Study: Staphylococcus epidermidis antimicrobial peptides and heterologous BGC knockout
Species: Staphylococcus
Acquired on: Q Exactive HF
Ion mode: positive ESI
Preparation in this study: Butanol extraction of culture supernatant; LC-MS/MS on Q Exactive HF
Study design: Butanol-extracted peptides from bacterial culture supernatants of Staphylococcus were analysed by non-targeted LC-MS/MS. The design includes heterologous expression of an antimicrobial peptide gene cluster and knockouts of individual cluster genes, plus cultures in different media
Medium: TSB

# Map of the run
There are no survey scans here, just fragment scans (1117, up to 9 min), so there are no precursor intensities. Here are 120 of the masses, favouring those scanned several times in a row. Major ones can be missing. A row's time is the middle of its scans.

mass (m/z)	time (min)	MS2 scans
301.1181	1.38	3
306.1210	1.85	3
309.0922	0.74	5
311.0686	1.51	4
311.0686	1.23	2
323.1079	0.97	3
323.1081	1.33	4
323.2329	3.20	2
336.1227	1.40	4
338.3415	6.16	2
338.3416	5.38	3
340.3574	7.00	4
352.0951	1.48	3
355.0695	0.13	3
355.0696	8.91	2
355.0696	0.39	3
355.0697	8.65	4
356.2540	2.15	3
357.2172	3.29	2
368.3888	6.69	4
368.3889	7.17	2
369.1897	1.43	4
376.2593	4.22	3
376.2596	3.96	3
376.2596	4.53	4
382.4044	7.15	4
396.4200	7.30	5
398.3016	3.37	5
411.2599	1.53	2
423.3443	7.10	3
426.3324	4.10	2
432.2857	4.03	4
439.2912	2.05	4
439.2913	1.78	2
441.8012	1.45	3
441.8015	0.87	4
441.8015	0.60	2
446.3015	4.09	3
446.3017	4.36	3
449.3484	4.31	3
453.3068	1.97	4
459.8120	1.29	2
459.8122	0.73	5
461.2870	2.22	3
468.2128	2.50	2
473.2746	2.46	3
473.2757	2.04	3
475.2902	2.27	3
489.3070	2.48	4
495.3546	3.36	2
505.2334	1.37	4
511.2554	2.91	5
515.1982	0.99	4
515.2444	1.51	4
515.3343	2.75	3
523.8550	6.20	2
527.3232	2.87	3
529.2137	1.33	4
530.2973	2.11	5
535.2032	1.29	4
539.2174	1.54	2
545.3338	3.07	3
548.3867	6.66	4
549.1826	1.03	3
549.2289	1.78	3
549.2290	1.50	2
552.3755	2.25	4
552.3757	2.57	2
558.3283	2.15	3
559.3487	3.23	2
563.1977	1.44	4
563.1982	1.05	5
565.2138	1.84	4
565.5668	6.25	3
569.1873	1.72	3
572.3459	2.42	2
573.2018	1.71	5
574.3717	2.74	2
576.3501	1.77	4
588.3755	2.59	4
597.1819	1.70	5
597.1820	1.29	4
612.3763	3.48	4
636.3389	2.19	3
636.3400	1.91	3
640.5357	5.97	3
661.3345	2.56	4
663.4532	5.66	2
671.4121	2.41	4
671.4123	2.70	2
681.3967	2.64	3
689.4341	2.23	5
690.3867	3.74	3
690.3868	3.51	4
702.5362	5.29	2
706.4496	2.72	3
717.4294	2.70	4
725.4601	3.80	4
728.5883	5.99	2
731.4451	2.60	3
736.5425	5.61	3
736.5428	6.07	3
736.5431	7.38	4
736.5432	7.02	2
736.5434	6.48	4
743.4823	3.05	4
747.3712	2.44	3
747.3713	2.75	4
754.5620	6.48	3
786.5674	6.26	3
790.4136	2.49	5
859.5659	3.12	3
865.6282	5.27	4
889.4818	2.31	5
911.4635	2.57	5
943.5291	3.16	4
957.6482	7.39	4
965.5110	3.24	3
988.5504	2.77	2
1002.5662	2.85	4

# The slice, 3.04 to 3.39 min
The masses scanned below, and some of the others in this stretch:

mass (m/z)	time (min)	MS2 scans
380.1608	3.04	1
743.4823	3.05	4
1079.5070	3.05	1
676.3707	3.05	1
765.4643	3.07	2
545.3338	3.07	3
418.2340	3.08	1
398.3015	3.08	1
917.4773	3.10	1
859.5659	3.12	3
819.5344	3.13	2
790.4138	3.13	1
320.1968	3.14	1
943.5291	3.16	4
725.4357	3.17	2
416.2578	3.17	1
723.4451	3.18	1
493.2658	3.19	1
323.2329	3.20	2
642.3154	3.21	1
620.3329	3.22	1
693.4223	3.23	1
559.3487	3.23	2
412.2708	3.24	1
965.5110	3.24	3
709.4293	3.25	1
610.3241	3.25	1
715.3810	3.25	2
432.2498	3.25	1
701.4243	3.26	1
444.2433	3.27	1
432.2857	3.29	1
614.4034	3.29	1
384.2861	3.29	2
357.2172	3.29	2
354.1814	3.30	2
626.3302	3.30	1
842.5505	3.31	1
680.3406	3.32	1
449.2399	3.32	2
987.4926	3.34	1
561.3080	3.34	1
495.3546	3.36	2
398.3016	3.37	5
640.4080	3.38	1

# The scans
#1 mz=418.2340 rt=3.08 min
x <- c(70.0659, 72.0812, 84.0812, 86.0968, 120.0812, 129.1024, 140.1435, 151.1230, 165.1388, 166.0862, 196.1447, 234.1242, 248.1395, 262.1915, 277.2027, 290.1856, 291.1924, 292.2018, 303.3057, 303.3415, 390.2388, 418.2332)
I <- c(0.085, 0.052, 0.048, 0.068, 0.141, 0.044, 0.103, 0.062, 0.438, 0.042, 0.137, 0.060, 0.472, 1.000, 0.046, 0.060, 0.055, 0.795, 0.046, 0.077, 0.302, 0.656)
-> Low-mass fragments fit 165.1388 C10H17N2+, 151.1230 C9H15N2+, 140.1435 C9H18N+, 120.0812 C8H10N+, 86.0968 C5H12N+, 72.0812 C4H10N+. Ranked ion formulas (unconfirmed): C22H32N3O5+ 0.27.

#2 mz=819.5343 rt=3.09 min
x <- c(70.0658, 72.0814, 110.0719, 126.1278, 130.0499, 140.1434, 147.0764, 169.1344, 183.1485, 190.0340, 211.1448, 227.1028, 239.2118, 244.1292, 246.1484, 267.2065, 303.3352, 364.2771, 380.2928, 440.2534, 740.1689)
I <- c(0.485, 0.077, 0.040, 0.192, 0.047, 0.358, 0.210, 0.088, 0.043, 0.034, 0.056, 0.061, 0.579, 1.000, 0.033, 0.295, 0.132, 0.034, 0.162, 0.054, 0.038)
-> Low-mass fragments fit 169.1344 C9H17N2O+, 147.0764 C5H11N2O3+, 140.1434 C9H18N+, 126.1278 C8H16N+, 72.0814 C4H10N+, 70.0658 C4H8N+. Commonly read as 70.0658 (proline immonium), though other structures fit.

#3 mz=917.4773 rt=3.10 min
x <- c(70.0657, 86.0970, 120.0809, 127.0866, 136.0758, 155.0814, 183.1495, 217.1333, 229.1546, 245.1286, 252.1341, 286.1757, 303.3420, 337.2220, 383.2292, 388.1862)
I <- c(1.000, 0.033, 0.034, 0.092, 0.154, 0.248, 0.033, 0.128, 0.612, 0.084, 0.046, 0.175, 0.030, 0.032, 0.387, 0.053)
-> Low-mass fragments fit 136.0758 C8H10NO+, 127.0866 C6H11N2O+, 70.0657 C4H8N+. Commonly read as 136.0758 (tyrosine immonium), 70.0657 (proline immonium), though other structures fit.

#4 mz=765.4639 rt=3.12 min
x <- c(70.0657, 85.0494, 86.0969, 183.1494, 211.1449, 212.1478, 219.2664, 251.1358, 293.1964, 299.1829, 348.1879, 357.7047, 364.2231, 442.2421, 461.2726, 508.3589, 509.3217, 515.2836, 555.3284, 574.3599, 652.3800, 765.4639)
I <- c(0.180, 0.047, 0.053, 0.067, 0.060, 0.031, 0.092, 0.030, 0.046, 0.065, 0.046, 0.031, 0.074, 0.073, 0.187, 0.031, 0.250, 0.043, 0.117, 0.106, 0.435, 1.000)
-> Low-mass fragments fit 86.0969 C5H12N+, 70.0657 C4H8N+. Commonly read as 70.0657 (proline immonium), though other structures fit.

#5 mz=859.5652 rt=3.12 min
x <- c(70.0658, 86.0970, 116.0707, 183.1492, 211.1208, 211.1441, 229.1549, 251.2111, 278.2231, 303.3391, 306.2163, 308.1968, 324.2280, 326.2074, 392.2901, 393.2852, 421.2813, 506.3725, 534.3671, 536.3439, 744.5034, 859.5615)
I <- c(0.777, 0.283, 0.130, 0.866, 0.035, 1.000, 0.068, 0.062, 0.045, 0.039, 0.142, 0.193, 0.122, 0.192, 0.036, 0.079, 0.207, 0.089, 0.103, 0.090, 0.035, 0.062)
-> Low-mass fragments fit 116.0707 C5H10NO2+, 86.0970 C5H12N+, 70.0658 C4H8N+. Commonly read as 86.0970 (leucine or isoleucine immonium), 70.0658 (proline immonium), though other structures fit.

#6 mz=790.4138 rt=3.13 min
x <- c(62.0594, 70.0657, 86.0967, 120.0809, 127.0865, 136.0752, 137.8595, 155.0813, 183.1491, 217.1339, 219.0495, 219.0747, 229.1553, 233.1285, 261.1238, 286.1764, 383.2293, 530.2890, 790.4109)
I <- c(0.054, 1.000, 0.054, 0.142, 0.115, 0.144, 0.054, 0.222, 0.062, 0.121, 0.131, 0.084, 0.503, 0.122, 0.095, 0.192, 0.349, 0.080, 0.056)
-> Tentatively CCC(C)C(NC(=O)C1CCCN1C(=O)CNC(=O)C1CCCN1C(=O)C(Cc1ccccc1)NC(=O)C1CCCN1C(=O)C(N)Cc1ccc(O)cc1)C(=O)O or a related isomer (C41H55N7O9, [M+H]+). Estimated probability 0.69.
Peaks:
- 62.0594 C2H8NO+
- 70.0657 C4H8N+
- 86.0967 C5H12N+
- 120.0809 C8H10N+
- 127.0865 C6H11N2O+
- 136.0752 C8H10NO+
- 155.0813 C7H11N2O2+
- 183.1491 C10H19N2O+
- 217.1339 C13H17N2O+
- 219.0495 C6H9N3O6+•
- 229.1553 C11H21N2O3+
- 233.1285 C13H17N2O2+
- 261.1238 C14H17N2O3+
- 286.1764 C13H24N3O4+
- 790.4109 precursor

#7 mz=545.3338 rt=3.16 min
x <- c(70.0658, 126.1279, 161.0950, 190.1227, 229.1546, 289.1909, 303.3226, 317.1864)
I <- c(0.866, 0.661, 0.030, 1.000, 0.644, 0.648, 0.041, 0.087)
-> Low-mass fragments fit 126.1279 C8H16N+, 70.0658 C4H8N+. Commonly read as 70.0658 (proline immonium), though other structures fit.

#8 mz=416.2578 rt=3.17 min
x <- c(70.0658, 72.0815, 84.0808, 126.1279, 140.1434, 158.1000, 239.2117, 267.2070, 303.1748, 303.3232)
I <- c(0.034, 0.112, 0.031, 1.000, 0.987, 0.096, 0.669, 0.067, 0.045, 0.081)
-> Low-mass fragments fit 140.1434 C9H18N+, 126.1279 C8H16N+. Ranked ion formulas (unconfirmed): C20H38N3O4S+ 0.48.

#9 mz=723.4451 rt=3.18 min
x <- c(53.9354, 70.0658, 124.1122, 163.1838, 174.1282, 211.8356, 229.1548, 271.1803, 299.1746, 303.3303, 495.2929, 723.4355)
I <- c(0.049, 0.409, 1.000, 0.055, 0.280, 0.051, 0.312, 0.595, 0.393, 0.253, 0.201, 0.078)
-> Low-mass fragments fit 174.1282 C12H16N+, 124.1122 C8H14N+, 70.0658 C4H8N+. Commonly read as 70.0658 (proline immonium), though other structures fit.

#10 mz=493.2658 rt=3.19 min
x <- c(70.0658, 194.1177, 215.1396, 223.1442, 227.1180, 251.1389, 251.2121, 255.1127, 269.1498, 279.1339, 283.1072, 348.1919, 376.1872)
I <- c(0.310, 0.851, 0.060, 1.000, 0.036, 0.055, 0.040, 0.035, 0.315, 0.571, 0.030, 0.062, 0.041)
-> C24H37N4O7+; most likely C24H36N4O7 as [M+H]+. No structure assigned. Estimated probability 0.82.
Peaks:
- 70.0658 C4H8N+
- 194.1177 C11H16NO2+
- 215.1396 C10H19N2O3+
- 223.1442 C12H19N2O2+
- 251.1389 C13H19N2O3+
- 251.2121 C15H27N2O+
- 269.1498 C13H21N2O4+
- 279.1339 C14H19N2O4+
- 348.1919 C18H26N3O4+
- 376.1872 C19H26N3O5+

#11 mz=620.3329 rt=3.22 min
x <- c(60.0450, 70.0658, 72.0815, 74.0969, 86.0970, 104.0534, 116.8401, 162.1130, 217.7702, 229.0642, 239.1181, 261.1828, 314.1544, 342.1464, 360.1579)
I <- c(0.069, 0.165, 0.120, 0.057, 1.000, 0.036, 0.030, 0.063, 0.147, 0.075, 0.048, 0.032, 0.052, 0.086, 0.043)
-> Low-mass fragments fit 162.1130 C7H16NO3+, 86.0970 C5H12N+, 74.0969 C4H12N+, 70.0658 C4H8N+, 60.0450 C2H6NO+. Commonly read as 86.0970 (leucine or isoleucine immonium), 70.0658 (proline immonium), though other structures fit. Ranked ion formulas (unconfirmed): C35H46N3O7+ 0.25.

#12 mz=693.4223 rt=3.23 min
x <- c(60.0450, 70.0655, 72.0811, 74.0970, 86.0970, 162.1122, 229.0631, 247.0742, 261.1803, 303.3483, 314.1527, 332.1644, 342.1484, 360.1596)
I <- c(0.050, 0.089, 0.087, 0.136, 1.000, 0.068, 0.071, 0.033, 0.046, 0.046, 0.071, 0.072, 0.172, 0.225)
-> Low-mass fragments fit 86.0970 C5H12N+, 74.0970 C4H12N+, 72.0811 C4H10N+, 70.0655 C4H8N+. Commonly read as 86.0970 (leucine or isoleucine immonium), though other structures fit.

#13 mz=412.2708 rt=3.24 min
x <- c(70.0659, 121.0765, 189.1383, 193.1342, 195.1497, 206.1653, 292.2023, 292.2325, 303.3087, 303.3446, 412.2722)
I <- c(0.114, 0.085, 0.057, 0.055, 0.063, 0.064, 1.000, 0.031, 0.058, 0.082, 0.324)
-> Low-mass fragments fit 121.0765 C7H9N2+. Ranked ion formulas (unconfirmed): C23H34N5O2+ 0.42.

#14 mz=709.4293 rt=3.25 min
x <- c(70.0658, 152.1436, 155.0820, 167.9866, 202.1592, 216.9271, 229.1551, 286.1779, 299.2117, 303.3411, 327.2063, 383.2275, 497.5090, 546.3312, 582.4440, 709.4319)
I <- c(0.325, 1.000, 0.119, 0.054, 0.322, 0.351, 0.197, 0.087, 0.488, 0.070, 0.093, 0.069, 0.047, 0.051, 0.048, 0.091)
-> Low-mass fragments fit 155.0820 C7H11N2O2+, 152.1436 C10H18N+, 70.0658 C4H8N+. Commonly read as 70.0658 (proline immonium), though other structures fit.

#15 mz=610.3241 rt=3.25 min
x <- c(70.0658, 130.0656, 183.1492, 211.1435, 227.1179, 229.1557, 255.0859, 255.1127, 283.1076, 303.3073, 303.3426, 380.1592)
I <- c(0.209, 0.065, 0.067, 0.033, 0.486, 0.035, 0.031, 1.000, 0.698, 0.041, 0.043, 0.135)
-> Tentative composition C32H44N5O7+. Estimated probability 0.55.
Peaks:
- 70.0658 C4H8N+
- 130.0656 C9H8N+
- 183.1492 C10H19N2O+
- 227.1179 C14H15N2O+
- 255.1127 C15H15N2O2+
- 283.1076 C16H15N2O3+
- 380.1592 C18H24N2O7+•

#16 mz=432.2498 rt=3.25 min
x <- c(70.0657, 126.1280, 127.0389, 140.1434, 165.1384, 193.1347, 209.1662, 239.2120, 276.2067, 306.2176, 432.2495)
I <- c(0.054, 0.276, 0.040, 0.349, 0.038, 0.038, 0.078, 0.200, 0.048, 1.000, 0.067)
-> Low-mass fragments fit 140.1434 C9H18N+, 126.1280 C8H16N+, 70.0657 C4H8N+.

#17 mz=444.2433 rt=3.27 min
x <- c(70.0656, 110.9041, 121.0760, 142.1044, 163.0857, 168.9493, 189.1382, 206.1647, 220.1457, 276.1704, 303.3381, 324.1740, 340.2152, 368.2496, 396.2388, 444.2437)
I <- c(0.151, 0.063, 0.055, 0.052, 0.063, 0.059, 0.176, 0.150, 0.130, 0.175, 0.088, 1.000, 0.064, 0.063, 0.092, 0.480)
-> Low-mass fragments fit 121.0760 C7H9N2+, 70.0656 C4H8N+. Commonly read as 70.0656 (proline immonium), though other structures fit.

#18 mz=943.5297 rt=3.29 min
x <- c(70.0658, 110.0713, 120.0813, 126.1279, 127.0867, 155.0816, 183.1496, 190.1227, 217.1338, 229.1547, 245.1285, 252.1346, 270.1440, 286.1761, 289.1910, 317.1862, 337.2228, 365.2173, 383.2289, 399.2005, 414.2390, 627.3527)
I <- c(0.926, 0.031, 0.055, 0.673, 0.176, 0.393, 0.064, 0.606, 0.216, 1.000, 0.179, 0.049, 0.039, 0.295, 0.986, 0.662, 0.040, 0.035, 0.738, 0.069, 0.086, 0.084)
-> Low-mass fragments fit 155.0816 C7H11N2O2+, 127.0867 C6H11N2O+, 126.1279 C8H16N+, 120.0813 C8H10N+, 70.0658 C4H8N+. Commonly read as 70.0658 (proline immonium), though other structures fit.

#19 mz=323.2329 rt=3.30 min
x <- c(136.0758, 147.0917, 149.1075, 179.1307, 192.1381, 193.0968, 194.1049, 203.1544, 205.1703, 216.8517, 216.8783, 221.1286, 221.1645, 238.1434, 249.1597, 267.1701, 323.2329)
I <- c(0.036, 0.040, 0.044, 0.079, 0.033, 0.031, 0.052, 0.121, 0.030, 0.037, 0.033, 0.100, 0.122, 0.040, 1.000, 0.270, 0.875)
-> Tentative composition C18H31N2O3+. Estimated probability 0.64.
Peaks:
- 149.1075 C9H13N2+
- 203.1544 C13H19N2+
- 221.1286 C12H17N2O2+
- 221.1645 C13H21N2O+
- 249.1597 C14H21N2O2+
- 267.1701 C14H23N2O3+
- 323.2329 precursor

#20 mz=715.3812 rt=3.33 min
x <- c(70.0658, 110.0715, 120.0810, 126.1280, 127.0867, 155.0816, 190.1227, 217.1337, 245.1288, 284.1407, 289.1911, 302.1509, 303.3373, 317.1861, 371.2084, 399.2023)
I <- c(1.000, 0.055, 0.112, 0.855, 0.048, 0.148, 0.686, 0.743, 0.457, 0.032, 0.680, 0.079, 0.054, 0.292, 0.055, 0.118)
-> Low-mass fragments fit 155.0816 C7H11N2O2+, 126.1280 C8H16N+, 120.0810 C8H10N+, 110.0715 C5H8N3+, 70.0658 C4H8N+. Commonly read as 70.0658 (proline immonium), though other structures fit.

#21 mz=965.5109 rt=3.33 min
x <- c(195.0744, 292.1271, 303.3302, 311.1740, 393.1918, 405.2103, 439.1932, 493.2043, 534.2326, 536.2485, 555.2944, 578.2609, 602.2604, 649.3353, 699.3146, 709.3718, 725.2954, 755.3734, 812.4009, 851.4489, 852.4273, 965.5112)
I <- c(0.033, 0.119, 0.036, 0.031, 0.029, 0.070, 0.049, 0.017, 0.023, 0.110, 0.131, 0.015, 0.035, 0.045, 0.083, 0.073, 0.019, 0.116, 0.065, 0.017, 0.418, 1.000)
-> Tentative composition C50H70N8NaO10+. Estimated probability 0.62.
Peaks:
- 292.1271 C12H19N3NaO4+
- 725.2954 C38H41N6O9+
- 812.4009 C43H54N7O9+
- 852.4273 C44H59N7NaO9+
- 965.5112 precursor

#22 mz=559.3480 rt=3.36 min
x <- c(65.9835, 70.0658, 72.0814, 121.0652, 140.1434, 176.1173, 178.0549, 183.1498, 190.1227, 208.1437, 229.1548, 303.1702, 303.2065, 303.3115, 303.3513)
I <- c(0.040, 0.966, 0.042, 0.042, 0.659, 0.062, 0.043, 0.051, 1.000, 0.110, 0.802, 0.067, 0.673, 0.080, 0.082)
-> Low-mass fragments fit 140.1434 C9H18N+, 70.0658 C4H8N+. Commonly read as 70.0658 (proline immonium), though other structures fit.

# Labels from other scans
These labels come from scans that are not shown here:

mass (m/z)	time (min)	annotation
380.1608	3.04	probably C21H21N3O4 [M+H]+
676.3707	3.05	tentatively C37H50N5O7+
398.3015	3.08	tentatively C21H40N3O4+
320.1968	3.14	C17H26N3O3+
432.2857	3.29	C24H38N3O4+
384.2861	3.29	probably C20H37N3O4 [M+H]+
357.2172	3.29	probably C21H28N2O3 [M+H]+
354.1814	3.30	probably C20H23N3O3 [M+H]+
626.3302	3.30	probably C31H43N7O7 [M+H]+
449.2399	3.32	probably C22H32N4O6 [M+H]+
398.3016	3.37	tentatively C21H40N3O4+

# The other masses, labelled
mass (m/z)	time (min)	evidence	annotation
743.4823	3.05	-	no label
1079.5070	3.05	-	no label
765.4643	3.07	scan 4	no label
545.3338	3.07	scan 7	no label
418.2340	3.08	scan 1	no label
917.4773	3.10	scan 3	no label
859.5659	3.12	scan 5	no label
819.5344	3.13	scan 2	no label
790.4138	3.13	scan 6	tentatively CCC(C)C(NC(=O)C1CCCN1C(=O)CNC(=O)C1CCCN1C(=O)C(Cc1ccccc1)NC(=O)C1CCCN1C(=O)C(N)Cc1ccc(O)cc1)C(=O)O or an isomer, C41H55N7O9 [M+H]+
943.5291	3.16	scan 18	no label
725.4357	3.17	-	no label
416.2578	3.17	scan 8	no label
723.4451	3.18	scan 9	no label
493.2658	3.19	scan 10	probably C24H36N4O7 [M+H]+
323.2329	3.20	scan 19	tentatively C18H31N2O3+
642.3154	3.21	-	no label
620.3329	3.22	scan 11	no label
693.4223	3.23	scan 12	no label
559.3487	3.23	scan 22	no label
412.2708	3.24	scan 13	no label
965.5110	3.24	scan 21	tentatively C50H70N8NaO10+
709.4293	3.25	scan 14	no label
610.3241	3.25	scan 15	tentatively C32H44N5O7+
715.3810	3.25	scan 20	no label
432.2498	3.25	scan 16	no label
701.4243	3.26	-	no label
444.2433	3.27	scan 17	no label
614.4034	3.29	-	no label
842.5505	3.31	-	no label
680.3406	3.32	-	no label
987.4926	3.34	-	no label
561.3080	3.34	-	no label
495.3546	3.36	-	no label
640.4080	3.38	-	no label